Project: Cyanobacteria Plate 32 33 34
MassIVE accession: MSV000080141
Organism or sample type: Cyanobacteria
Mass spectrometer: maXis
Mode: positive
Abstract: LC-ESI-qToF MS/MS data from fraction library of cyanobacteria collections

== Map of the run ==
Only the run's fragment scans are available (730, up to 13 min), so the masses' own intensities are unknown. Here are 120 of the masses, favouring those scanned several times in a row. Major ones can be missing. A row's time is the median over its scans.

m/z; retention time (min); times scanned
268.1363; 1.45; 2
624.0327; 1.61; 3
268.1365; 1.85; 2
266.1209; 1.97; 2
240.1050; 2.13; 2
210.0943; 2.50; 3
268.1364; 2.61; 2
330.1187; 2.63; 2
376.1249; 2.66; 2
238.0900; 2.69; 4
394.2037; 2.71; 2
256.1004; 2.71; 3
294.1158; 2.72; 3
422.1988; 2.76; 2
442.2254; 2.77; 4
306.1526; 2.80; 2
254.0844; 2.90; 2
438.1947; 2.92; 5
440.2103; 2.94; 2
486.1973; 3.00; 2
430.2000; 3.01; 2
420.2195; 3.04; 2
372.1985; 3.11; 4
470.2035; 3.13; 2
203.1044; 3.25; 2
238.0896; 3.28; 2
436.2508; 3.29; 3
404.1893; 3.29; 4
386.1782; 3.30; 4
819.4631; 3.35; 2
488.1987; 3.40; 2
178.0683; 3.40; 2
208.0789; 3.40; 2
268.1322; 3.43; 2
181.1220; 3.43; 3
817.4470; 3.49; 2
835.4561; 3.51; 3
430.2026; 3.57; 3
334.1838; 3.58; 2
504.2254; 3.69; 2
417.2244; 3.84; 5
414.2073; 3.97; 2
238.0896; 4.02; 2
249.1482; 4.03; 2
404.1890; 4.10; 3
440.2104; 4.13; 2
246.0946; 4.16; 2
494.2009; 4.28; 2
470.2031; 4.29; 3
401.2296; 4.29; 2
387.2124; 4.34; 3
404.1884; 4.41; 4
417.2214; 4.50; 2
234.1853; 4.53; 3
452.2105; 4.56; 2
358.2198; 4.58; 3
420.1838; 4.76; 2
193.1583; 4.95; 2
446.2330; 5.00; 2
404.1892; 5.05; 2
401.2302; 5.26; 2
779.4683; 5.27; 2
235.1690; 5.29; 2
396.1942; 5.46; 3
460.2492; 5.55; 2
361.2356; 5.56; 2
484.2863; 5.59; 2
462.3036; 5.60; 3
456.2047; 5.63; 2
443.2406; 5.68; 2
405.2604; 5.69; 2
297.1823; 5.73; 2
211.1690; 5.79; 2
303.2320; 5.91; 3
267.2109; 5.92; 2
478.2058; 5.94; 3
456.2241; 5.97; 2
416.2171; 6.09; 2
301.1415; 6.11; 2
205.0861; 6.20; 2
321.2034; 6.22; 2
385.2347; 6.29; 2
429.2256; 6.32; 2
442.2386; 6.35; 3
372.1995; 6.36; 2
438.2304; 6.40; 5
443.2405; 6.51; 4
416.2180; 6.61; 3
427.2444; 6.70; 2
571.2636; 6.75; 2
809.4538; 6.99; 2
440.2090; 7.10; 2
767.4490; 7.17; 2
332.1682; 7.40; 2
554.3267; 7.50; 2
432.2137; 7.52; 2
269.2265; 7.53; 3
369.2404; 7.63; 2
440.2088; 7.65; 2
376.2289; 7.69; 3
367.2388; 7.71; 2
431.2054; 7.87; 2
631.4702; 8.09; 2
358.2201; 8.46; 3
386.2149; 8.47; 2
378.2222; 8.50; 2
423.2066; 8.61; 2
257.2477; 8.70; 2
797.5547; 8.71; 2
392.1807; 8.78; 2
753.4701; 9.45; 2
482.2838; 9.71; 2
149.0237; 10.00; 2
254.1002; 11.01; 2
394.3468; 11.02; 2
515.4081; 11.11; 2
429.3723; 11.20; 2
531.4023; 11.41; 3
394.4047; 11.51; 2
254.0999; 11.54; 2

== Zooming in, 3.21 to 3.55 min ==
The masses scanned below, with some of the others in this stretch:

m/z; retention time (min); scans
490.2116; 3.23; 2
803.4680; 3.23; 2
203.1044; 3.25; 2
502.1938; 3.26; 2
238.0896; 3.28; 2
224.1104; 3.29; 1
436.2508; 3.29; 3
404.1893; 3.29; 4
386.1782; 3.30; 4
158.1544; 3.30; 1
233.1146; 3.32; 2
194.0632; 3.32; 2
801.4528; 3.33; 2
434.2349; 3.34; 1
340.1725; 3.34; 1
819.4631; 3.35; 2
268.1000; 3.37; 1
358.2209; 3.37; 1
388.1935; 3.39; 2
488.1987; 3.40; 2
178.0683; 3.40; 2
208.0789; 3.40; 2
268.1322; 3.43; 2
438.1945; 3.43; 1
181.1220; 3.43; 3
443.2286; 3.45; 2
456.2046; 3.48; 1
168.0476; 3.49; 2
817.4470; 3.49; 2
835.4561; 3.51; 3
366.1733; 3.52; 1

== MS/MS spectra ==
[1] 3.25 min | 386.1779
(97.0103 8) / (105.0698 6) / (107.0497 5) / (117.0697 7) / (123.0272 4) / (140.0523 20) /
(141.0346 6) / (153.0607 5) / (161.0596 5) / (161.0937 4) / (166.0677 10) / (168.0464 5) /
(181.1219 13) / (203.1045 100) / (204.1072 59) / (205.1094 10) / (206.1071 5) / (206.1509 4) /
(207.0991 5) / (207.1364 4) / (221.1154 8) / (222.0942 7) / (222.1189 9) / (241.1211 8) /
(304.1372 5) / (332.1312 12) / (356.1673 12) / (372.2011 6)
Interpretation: Best ion formula, uncertain: C22H28NO3S+. This ion alone may not settle the call.

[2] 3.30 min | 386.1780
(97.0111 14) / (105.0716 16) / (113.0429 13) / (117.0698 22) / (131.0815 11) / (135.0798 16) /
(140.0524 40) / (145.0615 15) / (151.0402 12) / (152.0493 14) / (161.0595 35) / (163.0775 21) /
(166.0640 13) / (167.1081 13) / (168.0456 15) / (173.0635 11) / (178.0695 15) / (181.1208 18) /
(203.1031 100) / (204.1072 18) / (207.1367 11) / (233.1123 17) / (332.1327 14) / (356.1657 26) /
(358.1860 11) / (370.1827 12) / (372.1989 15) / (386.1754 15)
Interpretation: Best ion formula, uncertain: C22H28NO3S+. This ion alone may not settle the call.

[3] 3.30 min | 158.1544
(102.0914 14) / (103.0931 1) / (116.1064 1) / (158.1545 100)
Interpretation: Ion C9H20NO+, likely [M+H]+ of C9H19NO; structure open. (p = 0.99).
Possible structures for C9H19NO [M+H]+ (probability): N-(2-methylpropyl)pentanamide, CCCCC(=O)NCC(C)C: 6%; N,N-dibutylformamide, CCCCN(C=O)CCCC: 3%; 3-methyl-N-(2-methylpropyl)butanamide, CC(C)CNC(=O)CC(C)C: 3%; none of these: 88%
Peak assignments: 102.0914 C5H12NO+; 116.1064 C6H14NO+; 158.1545 C9H20NO+ precursor

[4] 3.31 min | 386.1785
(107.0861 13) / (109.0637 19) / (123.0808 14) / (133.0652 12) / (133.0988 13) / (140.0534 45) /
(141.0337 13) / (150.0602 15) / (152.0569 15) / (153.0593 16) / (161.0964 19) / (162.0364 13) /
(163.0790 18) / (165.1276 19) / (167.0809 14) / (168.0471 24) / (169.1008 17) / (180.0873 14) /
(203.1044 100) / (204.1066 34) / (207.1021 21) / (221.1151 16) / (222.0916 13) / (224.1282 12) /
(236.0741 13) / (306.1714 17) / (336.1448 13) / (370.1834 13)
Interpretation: Best ion formula, uncertain: C22H28NO3S+. This ion alone may not settle the call.

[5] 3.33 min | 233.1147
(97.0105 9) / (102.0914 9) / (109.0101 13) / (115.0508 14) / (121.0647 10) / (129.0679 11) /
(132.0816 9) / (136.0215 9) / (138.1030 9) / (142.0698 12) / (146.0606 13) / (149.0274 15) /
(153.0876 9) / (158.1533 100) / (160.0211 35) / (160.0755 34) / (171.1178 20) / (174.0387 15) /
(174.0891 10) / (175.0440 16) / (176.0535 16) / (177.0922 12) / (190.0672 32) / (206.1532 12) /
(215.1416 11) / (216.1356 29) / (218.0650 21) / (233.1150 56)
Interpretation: Unassigned.

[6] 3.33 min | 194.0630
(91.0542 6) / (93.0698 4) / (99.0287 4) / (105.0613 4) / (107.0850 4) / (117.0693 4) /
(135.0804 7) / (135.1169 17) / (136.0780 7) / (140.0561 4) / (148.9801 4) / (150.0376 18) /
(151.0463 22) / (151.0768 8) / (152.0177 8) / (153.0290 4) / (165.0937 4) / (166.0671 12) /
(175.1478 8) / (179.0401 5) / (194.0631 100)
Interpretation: Small ions: 117.0693 C9H9+, 107.0850 C8H11+, 93.0698 C7H9+, 91.0542 C7H7+. Often a marker: 91.0542 (benzyl or tropylium); isomers are possible.

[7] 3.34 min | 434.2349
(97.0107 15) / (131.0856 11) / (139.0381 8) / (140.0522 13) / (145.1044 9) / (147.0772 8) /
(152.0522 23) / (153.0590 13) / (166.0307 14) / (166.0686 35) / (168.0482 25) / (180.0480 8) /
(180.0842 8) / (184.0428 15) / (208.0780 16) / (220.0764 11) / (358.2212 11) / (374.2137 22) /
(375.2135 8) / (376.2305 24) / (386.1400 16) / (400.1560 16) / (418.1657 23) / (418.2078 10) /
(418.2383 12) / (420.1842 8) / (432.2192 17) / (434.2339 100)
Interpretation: Precursor loses C2H4O2 to 374.2137. Small ions: 131.0856 C10H11+.

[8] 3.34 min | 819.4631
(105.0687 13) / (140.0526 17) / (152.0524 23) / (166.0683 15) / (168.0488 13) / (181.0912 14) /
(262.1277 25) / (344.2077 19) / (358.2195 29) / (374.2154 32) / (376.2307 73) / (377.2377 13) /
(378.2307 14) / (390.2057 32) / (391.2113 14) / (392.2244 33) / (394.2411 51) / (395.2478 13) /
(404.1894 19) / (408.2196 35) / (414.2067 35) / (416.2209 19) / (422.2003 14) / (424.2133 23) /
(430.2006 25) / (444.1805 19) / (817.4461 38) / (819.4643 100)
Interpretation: No confident match or formula.

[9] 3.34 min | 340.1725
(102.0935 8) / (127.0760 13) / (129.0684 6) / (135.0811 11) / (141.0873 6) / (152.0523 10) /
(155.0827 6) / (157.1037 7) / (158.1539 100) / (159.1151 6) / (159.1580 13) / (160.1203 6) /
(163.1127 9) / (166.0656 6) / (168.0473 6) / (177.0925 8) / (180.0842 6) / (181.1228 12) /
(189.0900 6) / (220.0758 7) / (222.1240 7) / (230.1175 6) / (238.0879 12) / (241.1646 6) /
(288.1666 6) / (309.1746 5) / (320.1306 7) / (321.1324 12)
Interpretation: Small ions: 163.1127 C11H15O+, 135.0811 C9H11O+, 127.0760 C7H11O2+.

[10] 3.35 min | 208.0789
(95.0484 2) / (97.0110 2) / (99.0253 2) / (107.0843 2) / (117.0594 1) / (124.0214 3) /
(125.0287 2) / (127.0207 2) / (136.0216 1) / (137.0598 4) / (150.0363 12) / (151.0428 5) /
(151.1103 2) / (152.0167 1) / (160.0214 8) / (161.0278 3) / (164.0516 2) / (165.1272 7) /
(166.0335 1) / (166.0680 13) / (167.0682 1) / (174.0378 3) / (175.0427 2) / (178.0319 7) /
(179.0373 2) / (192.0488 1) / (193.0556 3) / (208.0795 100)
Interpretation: Ion C11H14NOS+, likely [M+H]+ of C11H13NOS; structure open. (p = 0.92).
Peak assignments: 95.0484 C6H7O+; 97.0110 C5H5S+; 99.0253 C5H7S+; 124.0214 C6H6NS+; 125.0287 C6H7NS+•; 127.0207 C6H7OS+; 136.0216 C7H6NS+; 150.0363 C8H8NS+; 152.0167 C7H6NOS+; 160.0214 C9H6NS+; 174.0378 C10H8NS+; 178.0319 C9H8NOS+; 192.0488 C10H10NOS+; 193.0556 C10H11NOS+•; 208.0795 C11H14NOS+ precursor

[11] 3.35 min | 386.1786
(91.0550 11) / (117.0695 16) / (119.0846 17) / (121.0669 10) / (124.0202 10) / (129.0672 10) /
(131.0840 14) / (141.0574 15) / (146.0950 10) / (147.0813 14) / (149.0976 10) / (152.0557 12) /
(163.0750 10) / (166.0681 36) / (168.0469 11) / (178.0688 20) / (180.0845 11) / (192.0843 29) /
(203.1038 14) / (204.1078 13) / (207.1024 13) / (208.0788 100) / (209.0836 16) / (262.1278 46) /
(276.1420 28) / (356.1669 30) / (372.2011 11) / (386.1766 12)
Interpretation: Best ion formula, uncertain: C22H28NO3S+. This ion alone may not settle the call. (p = 0.71).
Peak assignments: 91.0550 C7H7+; 117.0695 C9H9+; 119.0846 C9H11+; 141.0574 C10H7N+•; 147.0813 C10H11O+; 163.0750 C10H11O2+; 178.0688 C10H12NS+; 180.0845 C10H14NS+; 192.0843 C11H14NS+; 207.1024 C12H15O3+; 208.0788 C11H14NOS+; 276.1420 C16H22NOS+; 356.1669 C21H26NO2S+; 386.1766 C22H28NO3S+ precursor

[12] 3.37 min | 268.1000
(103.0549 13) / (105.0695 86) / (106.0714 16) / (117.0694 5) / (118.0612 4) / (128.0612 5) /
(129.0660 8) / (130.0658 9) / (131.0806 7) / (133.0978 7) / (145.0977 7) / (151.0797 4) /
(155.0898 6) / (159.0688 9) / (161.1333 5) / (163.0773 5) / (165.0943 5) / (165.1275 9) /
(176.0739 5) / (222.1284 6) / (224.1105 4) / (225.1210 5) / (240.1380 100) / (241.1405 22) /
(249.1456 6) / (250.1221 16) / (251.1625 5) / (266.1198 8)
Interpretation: Small ions: 161.1333 C12H17+, 131.0806 C5H11N2O2+, 130.0658 C9H8N+, 105.0695 C8H9+, 103.0549 C8H7+.

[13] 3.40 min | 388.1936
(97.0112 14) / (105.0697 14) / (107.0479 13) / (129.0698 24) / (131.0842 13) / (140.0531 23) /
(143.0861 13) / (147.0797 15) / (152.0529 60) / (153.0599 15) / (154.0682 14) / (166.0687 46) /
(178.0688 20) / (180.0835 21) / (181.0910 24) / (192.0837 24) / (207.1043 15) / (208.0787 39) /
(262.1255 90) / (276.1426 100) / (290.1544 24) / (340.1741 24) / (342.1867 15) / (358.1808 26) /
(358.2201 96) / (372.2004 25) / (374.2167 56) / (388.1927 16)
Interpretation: Precursor loses CH2O to 358.1808, CH2O2 to 342.1867. Small ions: 143.0861 C11H11+, 129.0698 C10H9+, 105.0697 C8H9+.

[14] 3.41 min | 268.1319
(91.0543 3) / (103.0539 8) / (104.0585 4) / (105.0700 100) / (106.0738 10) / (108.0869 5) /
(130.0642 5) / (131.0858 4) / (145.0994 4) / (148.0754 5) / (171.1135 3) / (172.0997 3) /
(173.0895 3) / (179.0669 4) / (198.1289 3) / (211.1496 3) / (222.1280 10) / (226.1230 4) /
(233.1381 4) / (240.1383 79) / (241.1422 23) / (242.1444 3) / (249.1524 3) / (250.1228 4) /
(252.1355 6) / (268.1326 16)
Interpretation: Ion C17H18NO2+, likely [M+H]+ of C17H17NO2; structure open. (p = 0.89).
Peak assignments: 103.0539 C8H7+; 105.0700 C8H9+; 130.0642 C9H8N+; 148.0754 C9H10NO+; 222.1280 C16H16N+; 226.1230 C15H16NO+; 240.1383 C16H18NO+; 250.1228 C17H16NO+; 268.1326 C17H18NO2+ precursor

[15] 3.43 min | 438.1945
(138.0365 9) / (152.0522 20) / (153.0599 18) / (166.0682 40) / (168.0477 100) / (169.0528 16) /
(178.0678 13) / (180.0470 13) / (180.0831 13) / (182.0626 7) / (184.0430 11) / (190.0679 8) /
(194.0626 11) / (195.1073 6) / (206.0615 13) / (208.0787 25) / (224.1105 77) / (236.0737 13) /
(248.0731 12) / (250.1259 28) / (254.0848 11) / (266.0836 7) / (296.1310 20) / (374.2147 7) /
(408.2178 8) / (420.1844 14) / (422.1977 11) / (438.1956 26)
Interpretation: Formula candidates: C22H32NO6S+ 0.71. The first would be C22H31NO6S as [M+H]+. Under C22H32NO6S+: peaks explained: 420.1844 C22H30NO5S+, 296.1310 C15H22NO3S+, 266.0836 C13H16NO3S+, 254.0848 C12H16NO3S+, 250.1259 C14H20NOS+, 248.0731 C13H14NO2S+, 236.0737 C12H14NO2S+, 224.1105 C12H18NOS+, 208.0787 C11H14NOS+, 194.0626 C10H12NOS+, 190.0679 C11H12NS+, 184.0430 C8H10NO2S+, 182.0626 C9H12NOS+, 180.0831 C10H14NS+, 180.0470 C9H10NOS+, 178.0678 C10H12NS+, 138.0365 C7H8NS+. Precursor loses H2O to 420.1844.

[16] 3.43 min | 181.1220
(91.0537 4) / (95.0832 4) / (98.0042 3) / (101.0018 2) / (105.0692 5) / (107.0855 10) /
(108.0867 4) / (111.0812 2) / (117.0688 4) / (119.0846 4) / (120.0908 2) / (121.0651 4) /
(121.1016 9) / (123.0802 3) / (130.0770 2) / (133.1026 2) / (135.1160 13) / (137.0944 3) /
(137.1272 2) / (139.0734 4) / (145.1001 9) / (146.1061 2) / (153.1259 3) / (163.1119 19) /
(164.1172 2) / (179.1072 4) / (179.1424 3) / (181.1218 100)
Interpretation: Likely Dihydroactinidiolide, CC1(C)CCCC2(C)OC(=O)C=C12 (C11H16O2, [M+H]+). (p = 0.79). Class: Benzofurans.
Possible structures for C11H16O2 [M+H]+ (probability): Dihydroactinidiolide, CC1(C)CCCC2(C)OC(=O)C=C12: 79%; none of these: 21%
Peak assignments: 91.0537 C7H7+; 105.0692 C8H9+; 107.0855 C8H11+; 111.0812 C7H11O+; 117.0688 C9H9+; 119.0846 C9H11+; 121.0651 C8H9O+; 121.1016 C9H13+; 123.0802 C8H11O+; 130.0770 C10H10+•; 135.1160 C10H15+; 145.1001 C11H13+; 163.1119 C11H15O+; 181.1218 C11H17O2+ precursor

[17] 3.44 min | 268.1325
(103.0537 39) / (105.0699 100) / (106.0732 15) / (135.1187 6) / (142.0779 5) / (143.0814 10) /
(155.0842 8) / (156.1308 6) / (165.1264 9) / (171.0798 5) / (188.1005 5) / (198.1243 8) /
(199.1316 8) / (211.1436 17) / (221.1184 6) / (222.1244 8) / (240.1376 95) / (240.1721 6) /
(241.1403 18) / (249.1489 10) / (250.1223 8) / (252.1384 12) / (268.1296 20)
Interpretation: Formula candidates: C17H18NO2+ 0.97. The first would be C17H17NO2 as [M+H]+. Under C17H18NO2+: assigned ions: 250.1223 C17H16NO+, 240.1376 C16H18NO+, 171.0798 C12H11O+, 105.0699 C8H9+, 103.0537 C8H7+. Precursor loses CO to 240.1376.

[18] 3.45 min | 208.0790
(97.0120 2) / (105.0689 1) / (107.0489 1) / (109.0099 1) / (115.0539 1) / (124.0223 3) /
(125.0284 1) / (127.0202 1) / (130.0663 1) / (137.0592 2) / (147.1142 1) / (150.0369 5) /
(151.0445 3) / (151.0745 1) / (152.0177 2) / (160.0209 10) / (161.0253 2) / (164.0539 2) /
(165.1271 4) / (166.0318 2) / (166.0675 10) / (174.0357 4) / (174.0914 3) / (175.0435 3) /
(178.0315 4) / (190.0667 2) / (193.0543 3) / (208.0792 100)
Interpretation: Ion C11H14NOS+, likely [M+H]+ of C11H13NOS; structure open. (p = 0.93).
Peak assignments: 105.0689 C8H9+; 107.0489 C7H7O+; 109.0099 C6H5S+; 115.0539 C9H7+; 124.0223 C6H6NS+; 125.0284 C6H7NS+•; 127.0202 C6H7OS+; 150.0369 C8H8NS+; 151.0445 C8H9NS+•; 160.0209 C9H6NS+; 166.0318 C8H8NOS+; 174.0914 C11H12NO+; 178.0315 C9H8NOS+; 193.0543 C10H11NOS+•; 208.0792 C11H14NOS+ precursor

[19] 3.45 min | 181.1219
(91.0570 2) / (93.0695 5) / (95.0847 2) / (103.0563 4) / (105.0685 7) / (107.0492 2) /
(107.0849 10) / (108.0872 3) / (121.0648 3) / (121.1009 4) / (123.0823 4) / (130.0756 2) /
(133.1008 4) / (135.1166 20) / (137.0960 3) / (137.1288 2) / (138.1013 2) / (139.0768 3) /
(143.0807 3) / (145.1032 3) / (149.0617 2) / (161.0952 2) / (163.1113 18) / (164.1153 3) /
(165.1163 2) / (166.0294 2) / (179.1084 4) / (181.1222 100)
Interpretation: Likely Dihydroactinidiolide, CC1(C)CCCC2(C)OC(=O)C=C12 (C11H16O2, [M+H]+). (p = 0.70).
Possible structures for C11H16O2 [M+H]+ (probability): Dihydroactinidiolide, CC1(C)CCCC2(C)OC(=O)C=C12: 70%; 3,6,6-trimethyl-4,5,7,7a-tetrahydro-1-benzofuran-2-one, CC1=C2CCC(C)(C)CC2OC1=O: 6%; 3,4-dimethyl-1-oxaspiro[4.5]dec-3-en-2-one, CC1=C(C)C2(CCCCC2)OC1=O: 5%; none of these: 19%
Peak assignments: 93.0695 C7H9+; 95.0847 C7H11+; 107.0492 C7H7O+; 107.0849 C8H11+; 121.0648 C8H9O+; 121.1009 C9H13+; 133.1008 C10H13+; 135.1166 C10H15+; 137.0960 C9H13O+; 163.1113 C11H15O+; 181.1222 C11H17O2+ precursor

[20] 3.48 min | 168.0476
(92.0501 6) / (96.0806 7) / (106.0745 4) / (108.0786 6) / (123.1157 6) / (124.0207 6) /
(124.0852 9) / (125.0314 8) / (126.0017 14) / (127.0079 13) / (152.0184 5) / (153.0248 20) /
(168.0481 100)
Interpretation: Ion C8H10NOS+, likely [M+H]+ of C8H9NOS; structure open. (p = 0.73).
Possible structures for C8H9NOS [M+H]+ (probability): 2-(2-methylcyclopropyl)-1,3-thiazole-5-carbaldehyde, CC1CC1c1ncc(C=O)s1: 9%; 2-(2-methylcyclopropyl)-1,3-thiazole-4-carbaldehyde, CC1CC1c1nc(C=O)cs1: 4%; 2-(cyclopropylmethyl)-1,3-thiazole-5-carbaldehyde, O=Cc1cnc(CC2CC2)s1: 3%; none of these: 84%
Peak assignments: 92.0501 C6H6N+; 96.0806 C6H10N+; 124.0207 C6H6NS+; 126.0017 C5H4NOS+; 127.0079 C5H5NOS+•; 153.0248 C7H7NOS+•

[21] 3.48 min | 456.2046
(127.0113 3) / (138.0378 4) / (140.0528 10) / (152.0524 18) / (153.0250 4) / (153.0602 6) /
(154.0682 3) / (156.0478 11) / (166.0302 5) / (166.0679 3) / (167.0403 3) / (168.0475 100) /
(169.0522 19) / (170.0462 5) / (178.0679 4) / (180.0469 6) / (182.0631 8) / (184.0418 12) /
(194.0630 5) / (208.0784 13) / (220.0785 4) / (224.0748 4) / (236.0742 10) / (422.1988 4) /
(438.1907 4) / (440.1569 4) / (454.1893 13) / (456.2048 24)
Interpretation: Formula candidates: C22H34NO7S+ 0.29.

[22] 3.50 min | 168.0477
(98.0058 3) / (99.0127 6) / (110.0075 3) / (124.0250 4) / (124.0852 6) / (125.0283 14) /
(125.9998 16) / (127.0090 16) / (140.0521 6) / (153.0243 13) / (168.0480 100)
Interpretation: Composition C8H10NOS+; not identified further. (p = 1.00). Class: Azoles.
Peak assignments: 98.0058 C4H4NS+; 125.0283 C6H7NS+•; 125.9998 C5H4NOS+; 127.0090 C5H5NOS+•; 140.0521 C7H10NS+; 153.0243 C7H7NOS+•

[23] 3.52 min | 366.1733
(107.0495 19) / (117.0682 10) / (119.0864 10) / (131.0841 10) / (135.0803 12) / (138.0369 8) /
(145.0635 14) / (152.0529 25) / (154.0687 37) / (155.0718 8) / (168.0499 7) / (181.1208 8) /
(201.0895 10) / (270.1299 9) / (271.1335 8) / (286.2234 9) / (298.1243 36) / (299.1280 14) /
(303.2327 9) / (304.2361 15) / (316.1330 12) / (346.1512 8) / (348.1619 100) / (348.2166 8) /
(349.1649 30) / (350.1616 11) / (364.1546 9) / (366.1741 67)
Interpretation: Best ion formula, uncertain: C19H28NO4S+. (p = 0.51).
Peak assignments: 107.0495 C7H7O+; 119.0864 C9H11+; 135.0803 C9H11O+; 138.0369 C7H8NS+; 154.0687 C8H12NS+; 201.0895 C13H13O2+; 270.1299 C17H20NS+; 271.1335 C17H19O3+; 298.1243 C18H20NOS+; 348.1619 C19H26NO3S+; 366.1741 C19H28NO4S+ precursor

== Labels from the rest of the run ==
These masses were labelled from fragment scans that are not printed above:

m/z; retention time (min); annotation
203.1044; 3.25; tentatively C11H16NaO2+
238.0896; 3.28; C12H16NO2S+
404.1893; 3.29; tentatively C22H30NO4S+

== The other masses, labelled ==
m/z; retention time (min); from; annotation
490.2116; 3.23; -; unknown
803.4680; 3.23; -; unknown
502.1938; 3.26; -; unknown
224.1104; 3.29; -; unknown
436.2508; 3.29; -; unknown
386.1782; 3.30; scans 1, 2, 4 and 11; tentatively C22H28NO3S+
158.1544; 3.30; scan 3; probably C9H19NO [M+H]+
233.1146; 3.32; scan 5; unknown
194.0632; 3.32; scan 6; unknown
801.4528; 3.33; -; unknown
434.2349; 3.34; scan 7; unknown
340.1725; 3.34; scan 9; unknown
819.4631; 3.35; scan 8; unknown
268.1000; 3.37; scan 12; unknown
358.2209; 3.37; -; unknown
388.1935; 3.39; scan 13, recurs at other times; unknown (perhaps background, or a peak's tail)
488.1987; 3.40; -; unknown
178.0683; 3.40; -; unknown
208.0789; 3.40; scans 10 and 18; probably C11H13NOS [M+H]+
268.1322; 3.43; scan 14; probably C17H17NO2 [M+H]+
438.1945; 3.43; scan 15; unknown
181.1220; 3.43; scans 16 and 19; likely Dihydroactinidiolide, C11H16O2 [M+H]+
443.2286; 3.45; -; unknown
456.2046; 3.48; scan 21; unknown
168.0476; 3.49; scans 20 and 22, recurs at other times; probably C8H9NOS [M+H]+ (perhaps background, or a peak's tail)
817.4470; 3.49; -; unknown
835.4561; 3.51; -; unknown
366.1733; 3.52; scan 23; tentatively C19H28NO4S+